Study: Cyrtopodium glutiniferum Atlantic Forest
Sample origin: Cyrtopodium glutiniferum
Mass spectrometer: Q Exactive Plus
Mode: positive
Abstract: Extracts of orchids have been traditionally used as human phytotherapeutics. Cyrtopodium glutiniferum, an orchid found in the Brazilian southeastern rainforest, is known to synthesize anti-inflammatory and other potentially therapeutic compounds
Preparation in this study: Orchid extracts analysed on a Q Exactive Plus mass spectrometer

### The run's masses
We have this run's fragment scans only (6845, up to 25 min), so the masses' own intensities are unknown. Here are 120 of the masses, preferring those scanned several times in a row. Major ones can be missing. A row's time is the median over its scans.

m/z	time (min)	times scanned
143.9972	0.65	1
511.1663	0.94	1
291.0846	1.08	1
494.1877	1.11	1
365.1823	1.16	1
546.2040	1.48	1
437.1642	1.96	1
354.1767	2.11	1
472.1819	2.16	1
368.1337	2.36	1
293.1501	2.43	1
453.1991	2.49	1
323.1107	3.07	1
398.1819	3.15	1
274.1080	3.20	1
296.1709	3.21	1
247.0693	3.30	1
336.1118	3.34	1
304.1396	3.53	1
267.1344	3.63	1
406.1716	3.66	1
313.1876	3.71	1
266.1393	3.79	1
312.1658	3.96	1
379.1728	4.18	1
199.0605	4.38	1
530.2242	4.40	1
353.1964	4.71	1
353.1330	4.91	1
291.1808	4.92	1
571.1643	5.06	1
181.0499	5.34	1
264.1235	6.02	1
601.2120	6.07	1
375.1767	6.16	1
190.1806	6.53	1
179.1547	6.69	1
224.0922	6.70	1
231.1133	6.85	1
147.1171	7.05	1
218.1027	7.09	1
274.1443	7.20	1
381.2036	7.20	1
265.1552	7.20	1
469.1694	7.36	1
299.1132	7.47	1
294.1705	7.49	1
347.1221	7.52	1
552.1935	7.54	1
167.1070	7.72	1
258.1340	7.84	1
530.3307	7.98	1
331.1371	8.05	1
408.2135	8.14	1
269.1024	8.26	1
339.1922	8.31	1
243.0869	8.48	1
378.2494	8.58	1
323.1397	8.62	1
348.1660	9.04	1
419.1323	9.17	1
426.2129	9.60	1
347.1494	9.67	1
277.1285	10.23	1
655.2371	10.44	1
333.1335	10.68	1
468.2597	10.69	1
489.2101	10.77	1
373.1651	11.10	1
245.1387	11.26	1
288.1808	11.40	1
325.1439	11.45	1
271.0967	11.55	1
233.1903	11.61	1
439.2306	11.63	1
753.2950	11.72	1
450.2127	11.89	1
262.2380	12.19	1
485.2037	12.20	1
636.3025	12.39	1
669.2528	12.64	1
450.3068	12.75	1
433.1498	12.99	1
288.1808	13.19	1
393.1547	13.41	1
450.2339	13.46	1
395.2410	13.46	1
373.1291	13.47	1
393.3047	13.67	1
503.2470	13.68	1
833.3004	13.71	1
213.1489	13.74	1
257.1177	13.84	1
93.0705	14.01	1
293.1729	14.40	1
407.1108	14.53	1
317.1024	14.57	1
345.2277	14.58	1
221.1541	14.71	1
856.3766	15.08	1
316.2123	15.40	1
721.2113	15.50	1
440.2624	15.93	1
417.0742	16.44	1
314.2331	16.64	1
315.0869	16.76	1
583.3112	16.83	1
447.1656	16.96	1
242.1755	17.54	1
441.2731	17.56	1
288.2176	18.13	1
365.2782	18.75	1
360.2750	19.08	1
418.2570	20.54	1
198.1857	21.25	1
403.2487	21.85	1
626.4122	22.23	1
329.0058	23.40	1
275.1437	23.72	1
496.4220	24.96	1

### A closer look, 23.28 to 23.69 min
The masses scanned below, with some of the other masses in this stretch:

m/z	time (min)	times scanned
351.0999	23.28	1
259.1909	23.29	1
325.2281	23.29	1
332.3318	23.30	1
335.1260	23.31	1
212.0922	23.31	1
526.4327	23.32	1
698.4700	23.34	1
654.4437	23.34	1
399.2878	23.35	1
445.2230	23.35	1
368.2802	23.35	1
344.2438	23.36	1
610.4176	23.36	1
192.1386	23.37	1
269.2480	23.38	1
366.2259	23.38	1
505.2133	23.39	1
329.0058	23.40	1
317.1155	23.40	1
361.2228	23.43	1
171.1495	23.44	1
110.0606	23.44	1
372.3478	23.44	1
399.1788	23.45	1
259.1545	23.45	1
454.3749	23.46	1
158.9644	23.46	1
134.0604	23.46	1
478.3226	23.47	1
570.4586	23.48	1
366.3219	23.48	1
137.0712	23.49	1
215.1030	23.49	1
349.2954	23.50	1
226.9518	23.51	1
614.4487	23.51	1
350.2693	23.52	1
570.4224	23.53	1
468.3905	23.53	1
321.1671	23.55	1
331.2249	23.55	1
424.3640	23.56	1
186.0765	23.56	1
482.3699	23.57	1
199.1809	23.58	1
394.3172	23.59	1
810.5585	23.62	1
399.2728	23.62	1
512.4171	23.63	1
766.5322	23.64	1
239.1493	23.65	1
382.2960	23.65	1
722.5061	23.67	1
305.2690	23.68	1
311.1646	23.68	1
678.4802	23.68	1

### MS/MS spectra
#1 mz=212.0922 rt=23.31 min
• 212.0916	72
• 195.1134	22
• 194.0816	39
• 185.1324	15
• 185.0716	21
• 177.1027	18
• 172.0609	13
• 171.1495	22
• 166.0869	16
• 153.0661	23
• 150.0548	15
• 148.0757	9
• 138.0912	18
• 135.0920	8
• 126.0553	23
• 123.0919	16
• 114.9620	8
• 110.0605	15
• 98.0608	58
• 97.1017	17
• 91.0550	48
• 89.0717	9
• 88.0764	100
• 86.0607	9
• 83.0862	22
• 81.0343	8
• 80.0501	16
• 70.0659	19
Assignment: Composition C10H14NO4+; not identified further. Confidence 0.99.
Fragment ions: 212.0916 = precursor | 194.0816 = C10H12NO3+ loss of H2O | 172.0609 = C7H10NO4+ loss of C3H4 | 166.0869 = C9H12NO2+ loss of CH2O2 | 150.0548 = C8H8NO2+ loss of C2H6O2 | 148.0757 = C9H10NO+ loss of CH2O2 + H2O | 138.0912 = C8H12NO+ loss of C2H2O3 | 126.0553 = C6H8NO2+ loss of C4H6O2 | 110.0605 = C6H8NO+ loss of C4H6O3 | 98.0608 = C5H8NO+ loss of C5H6O3 | 97.1017 = C7H13+ loss of C3HNO4 | 91.0550 = C7H7+ loss of C3H7NO4 | 88.0764 = C4H10NO+ loss of C6H4O3 | 86.0607 = C4H8NO+ loss of C6H6O3 | 83.0862 = C6H11+ loss of C4H3NO4 | 81.0343 = C5H5O+ loss of C5H9NO3 | 80.0501 = C5H6N+ loss of C5H8O4 | 70.0659 = C4H8N+ loss of C6H6O4

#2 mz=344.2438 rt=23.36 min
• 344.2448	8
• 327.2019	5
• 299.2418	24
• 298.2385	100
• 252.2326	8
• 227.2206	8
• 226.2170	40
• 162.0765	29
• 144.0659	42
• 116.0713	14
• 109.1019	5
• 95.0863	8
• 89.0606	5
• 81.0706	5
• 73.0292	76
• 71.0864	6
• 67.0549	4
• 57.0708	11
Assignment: Composition C18H34NO5+; not identified further. Confidence 0.97.
Fragment ions: 344.2448 = precursor | 298.2385 = C17H32NO3+ loss of CH2O2 | 252.2326 = C16H30NO+ loss of C2H4O4 | 226.2170 = C14H28NO+ loss of C4H6O4 | 162.0765 = C6H12NO4+ loss of C12H22O | 144.0659 = C6H10NO3+ | 116.0713 = C5H10NO2+ | 109.1019 = C8H13+ | 95.0863 = C7H11+ | 81.0706 = C6H9+ | 73.0292 = C3H5O2+ | 71.0864 = C5H11+ | 67.0549 = C5H7+ | 57.0708 = C4H9+

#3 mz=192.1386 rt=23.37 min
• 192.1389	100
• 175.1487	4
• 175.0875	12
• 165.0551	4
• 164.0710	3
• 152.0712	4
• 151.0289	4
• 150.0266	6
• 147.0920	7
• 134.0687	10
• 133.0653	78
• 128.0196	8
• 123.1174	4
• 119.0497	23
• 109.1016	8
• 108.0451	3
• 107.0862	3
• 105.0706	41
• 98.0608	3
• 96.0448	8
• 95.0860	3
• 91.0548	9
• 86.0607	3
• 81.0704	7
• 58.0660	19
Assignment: Composition C12H18NO+; not identified further. Confidence 0.99.
Fragment ions: 192.1389 = precursor | 133.0653 = C9H9O+ loss of C3H9N | 123.1174 = C9H15+ loss of C3H3NO | 119.0497 = C8H7O+ loss of C4H11N | 109.1016 = C8H13+ loss of C4H5NO | 108.0451 = C6H6NO+ loss of C6H12 | 107.0862 = C8H11+ loss of C4H7NO | 105.0706 = C8H9+ loss of C4H9NO | 98.0608 = C5H8NO+ loss of C7H10 | 96.0448 = C5H6NO+ loss of C7H12 | 95.0860 = C7H11+ loss of C5H7NO | 91.0548 = C7H7+ loss of C5H11NO | 86.0607 = C4H8NO+ loss of C8H10 | 81.0704 = C6H9+ loss of C6H9NO | 58.0660 = C3H8N+ loss of C9H10O

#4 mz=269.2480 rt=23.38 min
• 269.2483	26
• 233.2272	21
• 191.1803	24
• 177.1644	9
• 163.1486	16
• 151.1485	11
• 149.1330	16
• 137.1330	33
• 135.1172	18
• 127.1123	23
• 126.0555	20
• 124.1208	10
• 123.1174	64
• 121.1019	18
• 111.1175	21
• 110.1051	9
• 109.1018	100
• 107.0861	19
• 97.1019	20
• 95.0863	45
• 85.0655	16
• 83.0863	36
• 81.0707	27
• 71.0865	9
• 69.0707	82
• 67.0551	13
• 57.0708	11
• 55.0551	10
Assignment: Likely formula C17H32O2 ([M+H]+, ion C17H33O2+). Confidence 0.86.
Fragment ions: 269.2483 = precursor | 233.2272 = C17H29+ loss of 2 H2O | 191.1803 = C14H23+ | 151.1485 = C11H19+ loss of C6H14O2 | 137.1330 = C10H17+ loss of C7H16O2 | 135.1172 = C10H15+ | 127.1123 = C8H15O+ loss of C9H18O | 123.1174 = C9H15+ loss of C8H18O2 | 121.1019 = C9H13+ | 111.1175 = C8H15+ loss of C9H18O2 | 109.1018 = C8H13+ loss of C9H20O2 | 107.0861 = C8H11+ | 97.1019 = C7H13+ loss of C10H20O2 | 95.0863 = C7H11+ loss of C10H22O2 | 85.0655 = C5H9O+ loss of C12H24O | 83.0863 = C6H11+ loss of C11H22O2 | 81.0707 = C6H9+ loss of C11H24O2 | 71.0865 = C5H11+ loss of C12H22O2 | 69.0707 = C5H9+ | 67.0551 = C5H7+ | 57.0708 = C4H9+ | 55.0551 = C4H7+
Chance of each structure for C17H32O2 [M+H]+: CC(O)CC1C(C)(O)CCC2C(C)(C)CCCC21C: 16% | something else: 84%

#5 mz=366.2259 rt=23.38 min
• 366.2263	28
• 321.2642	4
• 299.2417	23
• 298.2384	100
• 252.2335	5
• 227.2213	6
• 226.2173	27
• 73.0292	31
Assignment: Composition C18H33NNaO5+; not identified further. Another ion of the same compound would help confirm this. Confidence 0.95.
Fragment ions: 366.2263 = precursor | 298.2384 = C17H32NO3+ loss of CHNaO2 | 252.2335 = C16H30NO+ loss of C2H3NaO4 | 226.2173 = C14H28NO+ loss of C4H5NaO4 | 73.0292 = C3H5O2+

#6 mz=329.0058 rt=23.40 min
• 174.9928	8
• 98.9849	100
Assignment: Formula candidates: C8H11Cl2N4O6+, score 0.09.

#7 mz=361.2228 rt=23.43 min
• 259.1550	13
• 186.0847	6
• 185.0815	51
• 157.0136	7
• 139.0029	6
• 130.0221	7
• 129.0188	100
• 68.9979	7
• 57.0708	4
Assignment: [M+H]+ of Tributyl citrate (C18H32O7); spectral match. CCCCOC(=O)CC(O)(CC(=O)OCCCC)C(=O)OCCCC. Belongs to Organic acids and derivatives / Carboxylic acids and derivatives.
Fragment ions: 185.0815 = C9H13O4+ loss of C9H20O3 | 157.0136 = C6H5O5+ | 129.0188 = C5H5O4+ | 68.9979 = C3HO2+ | 57.0708 = C4H9+ from *CCCC

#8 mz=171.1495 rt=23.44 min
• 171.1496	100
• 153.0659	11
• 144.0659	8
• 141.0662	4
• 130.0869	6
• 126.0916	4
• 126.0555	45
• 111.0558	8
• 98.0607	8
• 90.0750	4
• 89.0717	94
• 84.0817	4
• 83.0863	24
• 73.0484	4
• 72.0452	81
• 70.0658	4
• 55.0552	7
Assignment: Likely formula C9H18N2O ([M+H]+, ion C9H19N2O+). Confidence 0.95.
Fragment ions: 171.1496 = precursor | 126.0916 = C7H12NO+ loss of C2H7N | 98.0607 = C5H8NO+ loss of C4H11N | 89.0717 = C3H9N2O+ loss of C6H10 | 84.0817 = C5H10N+ loss of C4H9NO | 83.0863 = C6H11+ loss of C3H8N2O | 72.0452 = C3H6NO+ loss of C6H13N | 70.0658 = C4H8N+ loss of C5H11NO | 55.0552 = C4H7+ loss of C5H12N2O
Chance of each structure for C9H18N2O [M+H]+: 3-Cyclohexyl-1,1-dimethylurea, CN(C)C(=O)NC1CCCCC1: 20% | something else: 80%

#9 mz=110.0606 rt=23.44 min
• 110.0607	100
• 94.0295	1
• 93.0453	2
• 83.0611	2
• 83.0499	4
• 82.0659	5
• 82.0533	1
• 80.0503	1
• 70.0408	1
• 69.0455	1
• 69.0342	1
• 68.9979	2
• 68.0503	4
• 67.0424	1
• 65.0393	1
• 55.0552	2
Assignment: Composition C6H8NO+; not identified further. Confidence 0.95.
Fragment ions: 110.0607 = precursor | 94.0295 = C5H4NO+ loss of CH4 | 83.0499 = C5H7O+ loss of HCN | 82.0659 = C5H8N+ loss of CO | 80.0503 = C5H6N+ loss of CH2O | 69.0342 = C4H5O+ loss of C2H3N | 68.0503 = C4H6N+ loss of C2H2O | 65.0393 = C5H5+ loss of CH3NO | 55.0552 = C4H7+ loss of C2HNO

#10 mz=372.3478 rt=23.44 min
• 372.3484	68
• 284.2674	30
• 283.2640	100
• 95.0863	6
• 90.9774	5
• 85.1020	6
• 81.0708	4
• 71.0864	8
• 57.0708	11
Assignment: Composition C22H46NO3+; not identified further. Confidence 0.95.
Fragment ions: 372.3484 = precursor | 283.2640 = C18H35O2+ loss of C4H11NO | 95.0863 = C7H11+ | 85.1020 = C6H13+ | 81.0708 = C6H9+ | 71.0864 = C5H11+ | 57.0708 = C4H9+

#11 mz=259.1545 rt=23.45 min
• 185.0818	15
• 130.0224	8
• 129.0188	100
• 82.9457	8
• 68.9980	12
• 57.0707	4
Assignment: Likely formula C13H22O5 ([M+H]+, ion C13H23O5+). Confidence 0.97.
Fragment ions: 185.0818 = C9H13O4+ loss of C4H10O | 129.0188 = C5H5O4+ loss of C8H18O | 68.9980 = C3HO2+ loss of C10H22O3 | 57.0707 = C4H9+
Chance of each structure for C13H22O5 [M+H]+: dibutyl 3-oxopentanedioate, CCCCOC(=O)CC(=O)CC(=O)OCCCC: 8% | dibutyl 2-acetylpropanedioate, CCCCOC(=O)C(C(C)=O)C(=O)OCCCC: 8% | something else: 84%

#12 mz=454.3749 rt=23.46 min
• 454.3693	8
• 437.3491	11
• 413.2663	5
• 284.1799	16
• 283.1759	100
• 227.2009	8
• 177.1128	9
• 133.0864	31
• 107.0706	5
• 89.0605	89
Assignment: Likely formula C23H48O7 ([M+NH4]+, ion C23H52NO7+). Confidence 0.94. Class: Organooxygen compounds.
Fragment ions: 437.3491 = C23H49O7+ loss of NH3 | 283.1759 = C12H27O7+ loss of C11H25N | 227.2009 = C14H27O2+ | 177.1128 = C8H17O4+ | 133.0864 = C6H13O3+ | 107.0706 = C4H11O3+ | 89.0605 = C4H9O2+
Chance of each structure for C23H48O7 [M+NH4]+: CCCCCCCCCCCOCCOCCOCCOCCOCCOCCO: 13% | CCCCCCCCCC(C)OCCOCCOCCOCCOCCOCCO (in silico): 11% | CCCCCCC(CCCC)OCCOCCOCCOCCOCCOCCO: 3% | CCCCCCCCC(CC)OCCOCCOCCOCCOCCOCCO (in silico): 3% | something else: 70%

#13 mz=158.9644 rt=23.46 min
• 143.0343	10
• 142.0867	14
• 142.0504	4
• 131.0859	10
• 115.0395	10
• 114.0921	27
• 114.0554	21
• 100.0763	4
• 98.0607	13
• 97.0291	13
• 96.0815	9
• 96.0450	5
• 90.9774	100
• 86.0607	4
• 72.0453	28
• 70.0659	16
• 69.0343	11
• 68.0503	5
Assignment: Not annotated.

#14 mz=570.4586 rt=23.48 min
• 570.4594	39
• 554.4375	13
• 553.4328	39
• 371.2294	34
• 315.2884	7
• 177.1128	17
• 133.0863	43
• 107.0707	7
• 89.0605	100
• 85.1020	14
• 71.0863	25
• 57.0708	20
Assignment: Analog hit: Polidocanol | CCCCCCCCCCCCOCCOCCOCCOCCOCCOCCOCCOCCOCCO | [M+NH4]+ | delta -30.0106 | -CH2O. That gives C29H60O9 ([M+NH4]+). Treat the relationship as a lead only.
Fragment ions: 570.4594 = precursor | 553.4328 = C29H61O9+ loss of NH3 | 177.1128 = C8H17O4+ | 133.0863 = C6H13O3+ | 107.0707 = C4H11O3+ | 89.0605 = C4H9O2+ | 85.1020 = C6H13+ | 71.0863 = C5H11+ | 57.0708 = C4H9+

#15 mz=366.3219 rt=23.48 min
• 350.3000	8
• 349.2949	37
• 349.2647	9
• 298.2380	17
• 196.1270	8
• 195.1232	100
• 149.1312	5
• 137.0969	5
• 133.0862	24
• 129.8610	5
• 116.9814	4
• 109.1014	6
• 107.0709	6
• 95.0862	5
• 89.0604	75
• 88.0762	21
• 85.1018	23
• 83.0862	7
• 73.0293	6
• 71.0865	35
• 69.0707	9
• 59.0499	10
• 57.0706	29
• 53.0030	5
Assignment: Composition C19H44NO5+; not identified further. Confidence 1.00. Class: Organooxygen compounds.
Fragment ions: 195.1232 = C8H19O5+ loss of C11H25N | 137.0969 = C9H13O+ | 109.1014 = C8H13+ | 107.0709 = C4H11O3+ | 95.0862 = C7H11+ | 85.1018 = C6H13+ | 83.0862 = C6H11+ | 73.0293 = C3H5O2+ | 71.0865 = C5H11+ | 69.0707 = C5H9+ | 59.0499 = C3H7O+ | 57.0706 = C4H9+ | 53.0030 = C3HO+

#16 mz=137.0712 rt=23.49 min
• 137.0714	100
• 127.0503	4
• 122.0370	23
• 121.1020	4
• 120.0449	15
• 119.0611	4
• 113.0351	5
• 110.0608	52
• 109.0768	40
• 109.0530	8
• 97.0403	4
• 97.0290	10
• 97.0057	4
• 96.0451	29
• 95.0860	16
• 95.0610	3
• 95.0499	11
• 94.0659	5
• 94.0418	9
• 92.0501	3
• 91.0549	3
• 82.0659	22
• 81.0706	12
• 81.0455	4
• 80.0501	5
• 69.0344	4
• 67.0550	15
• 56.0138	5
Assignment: Composition C7H9N2O+; not identified further. Possibly formed in the source. Confidence 0.99.
Fragment ions: 137.0714 = precursor | 120.0449 = C7H6NO+ loss of NH3 | 119.0611 = C7H7N2+ loss of H2O | 110.0608 = C6H8NO+ loss of HCN | 109.0768 = C6H9N2+ loss of CO | 109.0530 = C6H7NO+• | 97.0403 = C4H5N2O+ loss of C3H4 | 96.0451 = C5H6NO+ loss of C2H3N | 95.0610 = C5H7N2+ loss of C2H2O | 95.0499 = C6H7O+ loss of CH2N2 | 94.0659 = C6H8N+ loss of HNCO | 94.0418 = C6H6O+• | 92.0501 = C6H6N+ loss of CH3NO | 82.0659 = C5H8N+ loss of C2HNO | 81.0706 = C6H9+ loss of CN2O | 81.0455 = C4H5N2+ loss of C3H4O | 80.0501 = C5H6N+ loss of C2H3NO | 69.0344 = C4H5O+ loss of C3H4N2 | 67.0550 = C5H7+ loss of C2H2N2O | 56.0138 = C2H2NO+ loss of C5H7N

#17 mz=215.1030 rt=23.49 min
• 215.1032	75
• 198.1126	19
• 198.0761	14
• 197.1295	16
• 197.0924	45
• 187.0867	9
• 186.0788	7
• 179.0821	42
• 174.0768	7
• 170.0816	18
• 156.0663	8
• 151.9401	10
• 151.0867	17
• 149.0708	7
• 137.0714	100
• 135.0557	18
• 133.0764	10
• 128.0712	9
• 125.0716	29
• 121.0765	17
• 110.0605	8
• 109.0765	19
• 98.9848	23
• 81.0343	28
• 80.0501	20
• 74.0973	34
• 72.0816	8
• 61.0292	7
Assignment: Likely formula C9H14N2O4 ([M+H]+, ion C9H15N2O4+). Confidence 0.95.
Fragment ions: 215.1032 = precursor | 197.0924 = C9H13N2O3+ loss of H2O | 179.0821 = C9H11N2O2+ loss of 2 H2O | 174.0768 = C7H12NO4+ loss of C2H3N | 170.0816 = C8H12NO3+ loss of CH3NO | 156.0663 = C7H10NO3+ loss of C2H5NO | 151.0867 = C8H11N2O+ loss of CH2O2 + H2O | 149.0708 = C8H9N2O+ | 137.0714 = C7H9N2O+ loss of C2H6O3 | 135.0557 = C7H7N2O+ | 133.0764 = C8H9N2+ | 128.0712 = C6H10NO2+ loss of C3H5NO2 | 125.0716 = C6H9N2O+ loss of C3H6O3 | 121.0765 = C7H9N2+ loss of C2H6O4 | 110.0605 = C6H8NO+ loss of C3H7NO3 | 109.0765 = C6H9N2+ loss of C3H6O4 | 81.0343 = C5H5O+ loss of C4H10N2O3 | 80.0501 = C5H6N+ loss of C4H9NO4 | 74.0973 = C4H12N+ loss of C5H3NO4 | 72.0816 = C4H10N+ loss of C5H5NO4 | 61.0292 = C2H5O2+ loss of C7H10N2O2
Chance of each structure for C9H14N2O4 [M+H]+: 1-(5-methylpyrazin-2-yl)butane-1,2,3,4-tetrol, Cc1cnc(C(O)C(O)C(O)CO)cn1: 26% | 1-(6-methylpyrazin-2-yl)butane-1,2,3,4-tetrol, Cc1cncc(C(O)C(O)C(O)CO)n1: 15% | 1-(2-methylpyrimidin-4-yl)butane-1,2,3,4-tetrol, Cc1nccc(C(O)C(O)C(O)CO)n1: 5% | something else: 54%

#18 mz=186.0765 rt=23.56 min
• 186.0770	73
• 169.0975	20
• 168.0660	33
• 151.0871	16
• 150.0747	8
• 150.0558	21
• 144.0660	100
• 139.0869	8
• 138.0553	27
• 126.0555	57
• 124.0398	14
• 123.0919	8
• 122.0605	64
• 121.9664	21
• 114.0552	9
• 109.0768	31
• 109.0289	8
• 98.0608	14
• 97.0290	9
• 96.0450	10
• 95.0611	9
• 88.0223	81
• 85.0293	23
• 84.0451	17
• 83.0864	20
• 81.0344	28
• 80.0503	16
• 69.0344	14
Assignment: Composition C8H12NO4+; not identified further. Confidence 1.00.
Fragment ions: 186.0770 = precursor | 168.0660 = C8H10NO3+ loss of H2O | 150.0558 = C8H8NO2+ loss of 2 H2O | 144.0660 = C6H10NO3+ loss of C2H2O | 138.0553 = C7H8NO2+ loss of CH4O2 | 126.0555 = C6H8NO2+ loss of C2H4O2 | 124.0398 = C6H6NO2+ loss of C2H6O2 | 122.0605 = C7H8NO+ loss of CH2O2 + H2O | 114.0552 = C5H8NO2+ loss of C3H4O2 | 109.0289 = C6H5O2+ loss of C2H7NO2 | 98.0608 = C5H8NO+ loss of C3H4O3 | 97.0290 = C5H5O2+ loss of C3H7NO2 | 96.0450 = C5H6NO+ loss of C3H6O3 | 85.0293 = C4H5O2+ loss of C4H7NO2 | 84.0451 = C4H6NO+ loss of C4H6O3 | 83.0864 = C6H11+ loss of C2HNO4 | 81.0344 = C5H5O+ loss of C3H7NO3 | 80.0503 = C5H6N+ loss of C3H6O4 | 69.0344 = C4H5O+ loss of C4H7NO3
Chance of each structure: N-Acetyl-D-Mannosamine, CC(=O)NC(C=O)C(O)C(O)C(O)CO as [M+H-2H2O]+: 22% | 2-Acetamidoglucal, CC(=O)NC1=COC(CO)C(O)C1O as [M+H-H2O]+: 6% | CC(=O)NC1C2OCC(O2)C(O)C1O as [M+H-H2O]+: 4% | something else: 68%

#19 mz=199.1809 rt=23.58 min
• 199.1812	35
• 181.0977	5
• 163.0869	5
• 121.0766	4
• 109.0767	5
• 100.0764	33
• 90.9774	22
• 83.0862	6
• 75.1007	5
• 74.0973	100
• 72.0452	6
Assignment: Likely formula C11H22N2O ([M+H]+, ion C11H23N2O+). Confidence 0.96. Class: Organic carbonic acids and derivatives.
Fragment ions: 199.1812 = precursor | 109.0767 = C6H9N2+ | 100.0764 = C5H10NO+ loss of C6H13N | 83.0862 = C6H11+ loss of C5H12N2O | 74.0973 = C4H12N+ loss of C7H11NO | 72.0452 = C3H6NO+ loss of C8H17N
Chance of each structure for C11H22N2O [M+H]+: 3-cyclohexyl-1,1-diethylurea, CCN(CC)C(=O)NC1CCCCC1: 16% | 3-(cyclopentylmethyl)-1,1-diethylurea, CCN(CC)C(=O)NCC1CCCC1: 5% | something else: 79%

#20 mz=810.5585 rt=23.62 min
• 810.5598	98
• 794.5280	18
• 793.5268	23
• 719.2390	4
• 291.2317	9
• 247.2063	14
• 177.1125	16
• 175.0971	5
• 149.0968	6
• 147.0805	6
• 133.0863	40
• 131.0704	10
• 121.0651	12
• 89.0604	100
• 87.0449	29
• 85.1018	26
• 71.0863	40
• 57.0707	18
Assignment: Likely formula C41H76O14 ([M+NH4]+, ion C41H80NO14+). Confidence 0.93. Class: Phenol ethers.
Fragment ions: 810.5598 = precursor | 794.5280 = C40H76NO14+ loss of CH4 | 247.2063 = C17H27O+ | 177.1125 = C8H17O4+ | 175.0971 = C8H15O4+ | 149.0968 = C10H13O+ | 147.0805 = C10H11O+ | 133.0863 = C6H13O3+ | 131.0704 = C6H11O3+ | 121.0651 = C8H9O+ | 89.0604 = C4H9O2+ | 87.0449 = C4H7O2+ | 85.1018 = C6H13+ | 71.0863 = C5H11+ | 57.0707 = C4H9+
Chance of each structure for C41H76O14 [M+NH4]+: CCCCCCCCCc1ccc(OCCOCCOCCOCCOCCOCCOCCOCCOCCOCCOCCOCCOCCO)cc1: 46% | CCCCCCC(C)(C)c1ccc(OCCOCCOCCOCCOCCOCCOCCOCCOCCOCCOCCOCCOCCO)cc1: 7% | CCC(C)CCC(CC)c1ccc(OCCOCCOCCOCCOCCOCCOCCOCCOCCOCCOCCOCCOCCO)cc1: 5% | CCCCCC(C)(CC)c1ccc(OCCOCCOCCOCCOCCOCCOCCOCCOCCOCCOCCOCCOCCO)cc1: 4% | something else: 38%

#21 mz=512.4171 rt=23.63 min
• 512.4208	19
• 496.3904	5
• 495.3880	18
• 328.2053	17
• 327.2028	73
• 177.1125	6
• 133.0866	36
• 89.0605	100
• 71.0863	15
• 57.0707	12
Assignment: Likely formula C26H54O8 ([M+NH4]+, ion C26H58NO8+). Confidence 0.92. Class: Organooxygen compounds.
Fragment ions: 512.4208 = precursor | 327.2028 = C14H31O8+ loss of C12H27N | 177.1125 = C8H17O4+ | 133.0866 = C6H13O3+ | 89.0605 = C4H9O2+ | 71.0863 = C5H11+ | 57.0707 = C4H9+

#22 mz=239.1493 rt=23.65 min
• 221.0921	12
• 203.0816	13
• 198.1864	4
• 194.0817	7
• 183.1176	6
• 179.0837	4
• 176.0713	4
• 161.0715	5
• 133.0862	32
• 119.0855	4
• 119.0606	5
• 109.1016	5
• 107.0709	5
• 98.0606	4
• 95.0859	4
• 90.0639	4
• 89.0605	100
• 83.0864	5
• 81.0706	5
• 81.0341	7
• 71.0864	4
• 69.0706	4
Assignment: Likely formula C10H22O6 ([M+H]+, ion C10H23O6+). Confidence 0.91.
Fragment ions: 133.0862 = C6H13O3+ loss of C4H10O3 | 119.0855 = C9H11+ | 109.1016 = C8H13+ | 107.0709 = C4H11O3+ loss of C6H12O3 | 95.0859 = C7H11+ | 89.0605 = C4H9O2+ loss of C6H14O4 | 83.0864 = C6H11+ | 81.0706 = C6H9+ | 81.0341 = C5H5O+ | 71.0864 = C5H11+ loss of C5H12O6 | 69.0706 = C5H9+
Chance of each structure for C10H22O6 [M+H]+: pentaethylene glycol, OCCOCCOCCOCCOCCO: 43% | something else: 57%

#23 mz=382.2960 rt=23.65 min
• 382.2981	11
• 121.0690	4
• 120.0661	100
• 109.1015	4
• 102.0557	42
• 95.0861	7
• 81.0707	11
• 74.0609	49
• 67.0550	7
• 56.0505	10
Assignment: Composition C22H40NO4+; not identified further. Confidence 1.00.
Fragment ions: 382.2981 = precursor | 120.0661 = C4H10NO3+ | 109.1015 = C8H13+ | 102.0557 = C4H8NO2+ | 95.0861 = C7H11+ | 81.0707 = C6H9+ | 74.0609 = C3H8NO+ | 67.0550 = C5H7+ | 56.0505 = C3H6N+

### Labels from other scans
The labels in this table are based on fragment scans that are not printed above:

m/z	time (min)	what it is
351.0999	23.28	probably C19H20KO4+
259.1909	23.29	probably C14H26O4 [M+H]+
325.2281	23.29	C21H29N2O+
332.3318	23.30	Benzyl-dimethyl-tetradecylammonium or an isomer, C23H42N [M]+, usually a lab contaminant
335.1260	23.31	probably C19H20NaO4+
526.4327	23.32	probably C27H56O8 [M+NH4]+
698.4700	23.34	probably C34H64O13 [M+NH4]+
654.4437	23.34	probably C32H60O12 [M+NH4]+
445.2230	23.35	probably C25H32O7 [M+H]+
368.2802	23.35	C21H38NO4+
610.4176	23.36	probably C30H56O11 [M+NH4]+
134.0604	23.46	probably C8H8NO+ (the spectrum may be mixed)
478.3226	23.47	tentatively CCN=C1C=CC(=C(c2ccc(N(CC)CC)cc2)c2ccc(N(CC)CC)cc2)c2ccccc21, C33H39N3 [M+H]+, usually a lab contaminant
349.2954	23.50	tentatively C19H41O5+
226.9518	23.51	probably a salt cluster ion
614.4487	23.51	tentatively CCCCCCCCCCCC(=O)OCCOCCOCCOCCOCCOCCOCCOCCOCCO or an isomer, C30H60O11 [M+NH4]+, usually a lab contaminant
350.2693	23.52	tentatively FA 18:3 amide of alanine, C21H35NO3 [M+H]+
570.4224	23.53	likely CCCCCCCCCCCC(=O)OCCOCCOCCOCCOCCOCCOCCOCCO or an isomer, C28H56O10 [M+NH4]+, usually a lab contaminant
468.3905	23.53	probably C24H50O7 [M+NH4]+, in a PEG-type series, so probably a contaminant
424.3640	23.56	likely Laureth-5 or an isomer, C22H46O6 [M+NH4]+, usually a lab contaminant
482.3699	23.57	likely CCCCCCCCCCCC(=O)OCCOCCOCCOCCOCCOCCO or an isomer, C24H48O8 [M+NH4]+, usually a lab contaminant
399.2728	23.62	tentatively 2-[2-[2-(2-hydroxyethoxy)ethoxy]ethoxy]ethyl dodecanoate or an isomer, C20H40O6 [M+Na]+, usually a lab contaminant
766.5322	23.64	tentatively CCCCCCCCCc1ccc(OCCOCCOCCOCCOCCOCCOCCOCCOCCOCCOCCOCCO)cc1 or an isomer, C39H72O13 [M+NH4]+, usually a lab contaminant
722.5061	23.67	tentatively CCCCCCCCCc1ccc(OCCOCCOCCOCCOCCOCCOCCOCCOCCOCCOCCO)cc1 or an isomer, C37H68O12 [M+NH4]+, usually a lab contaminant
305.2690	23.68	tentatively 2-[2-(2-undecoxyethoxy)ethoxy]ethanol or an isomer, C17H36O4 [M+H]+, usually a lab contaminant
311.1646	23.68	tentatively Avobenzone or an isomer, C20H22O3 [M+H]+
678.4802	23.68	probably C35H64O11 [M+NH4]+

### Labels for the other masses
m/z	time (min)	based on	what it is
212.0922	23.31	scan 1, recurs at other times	C10H14NO4+ (perhaps background, or a peak's tail)
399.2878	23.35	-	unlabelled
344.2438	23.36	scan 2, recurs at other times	C18H34NO5+ (perhaps background, or a peak's tail)
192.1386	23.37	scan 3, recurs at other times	C12H18NO+ (perhaps background, or a peak's tail)
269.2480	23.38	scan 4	probably C17H32O2 [M+H]+
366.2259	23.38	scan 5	probably C18H33NNaO5+
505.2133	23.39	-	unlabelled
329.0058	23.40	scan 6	unlabelled
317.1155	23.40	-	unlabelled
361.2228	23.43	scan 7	putatively Tributyl citrate, C18H32O7 [M+H]+, usually a lab contaminant
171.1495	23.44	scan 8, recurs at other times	probably C9H18N2O [M+H]+ (perhaps background, or a peak's tail)
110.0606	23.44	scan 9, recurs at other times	C6H8NO+ (perhaps background, or a peak's tail)
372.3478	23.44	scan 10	C22H46NO3+
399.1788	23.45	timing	probably [M+K]+ of the molecule that gives 361.2228 (putatively Tributyl citrate), usually a lab contaminant
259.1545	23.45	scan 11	probably C13H22O5 [M+H]+
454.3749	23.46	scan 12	probably C23H48O7 [M+NH4]+
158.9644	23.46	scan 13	unlabelled
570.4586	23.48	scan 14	probably C29H60O9 [M+NH4]+
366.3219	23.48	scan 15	C19H44NO5+
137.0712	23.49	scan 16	C7H9N2O+
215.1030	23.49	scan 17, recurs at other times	probably C9H14N2O4 [M+H]+ (perhaps background, or a peak's tail)
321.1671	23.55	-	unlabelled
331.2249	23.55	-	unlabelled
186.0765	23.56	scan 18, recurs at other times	C8H12NO4+ (perhaps background, or a peak's tail)
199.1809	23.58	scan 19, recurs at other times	probably C11H22N2O [M+H]+ (perhaps background, or a peak's tail)
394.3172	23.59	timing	probably [M+NH4]+ of the molecule that gives 399.2728 (C20H40O6), usually a lab contaminant
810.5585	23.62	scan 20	probably C41H76O14 [M+NH4]+
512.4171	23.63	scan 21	probably C26H54O8 [M+NH4]+, in a PEG-type series, so probably a contaminant
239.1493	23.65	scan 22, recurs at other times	probably C10H22O6 [M+H]+ (perhaps background, or a peak's tail)
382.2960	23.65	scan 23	C22H40NO4+

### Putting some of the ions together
- At 23.43 min, 2 masses probably come from one molecule, putatively Tributyl citrate (C18H32O7), usually a lab contaminant: 361.2228 [M+H]+ and 399.1788 [M+K]+.
- At 23.62 min, 2 masses probably come from one molecule, tentatively 2-[2-[2-(2-hydroxyethoxy)ethoxy]ethoxy]ethyl dodecanoate or an isomer (C20H40O6), usually a lab contaminant: 399.2728 [M+Na]+ and 394.3172 [M+NH4]+.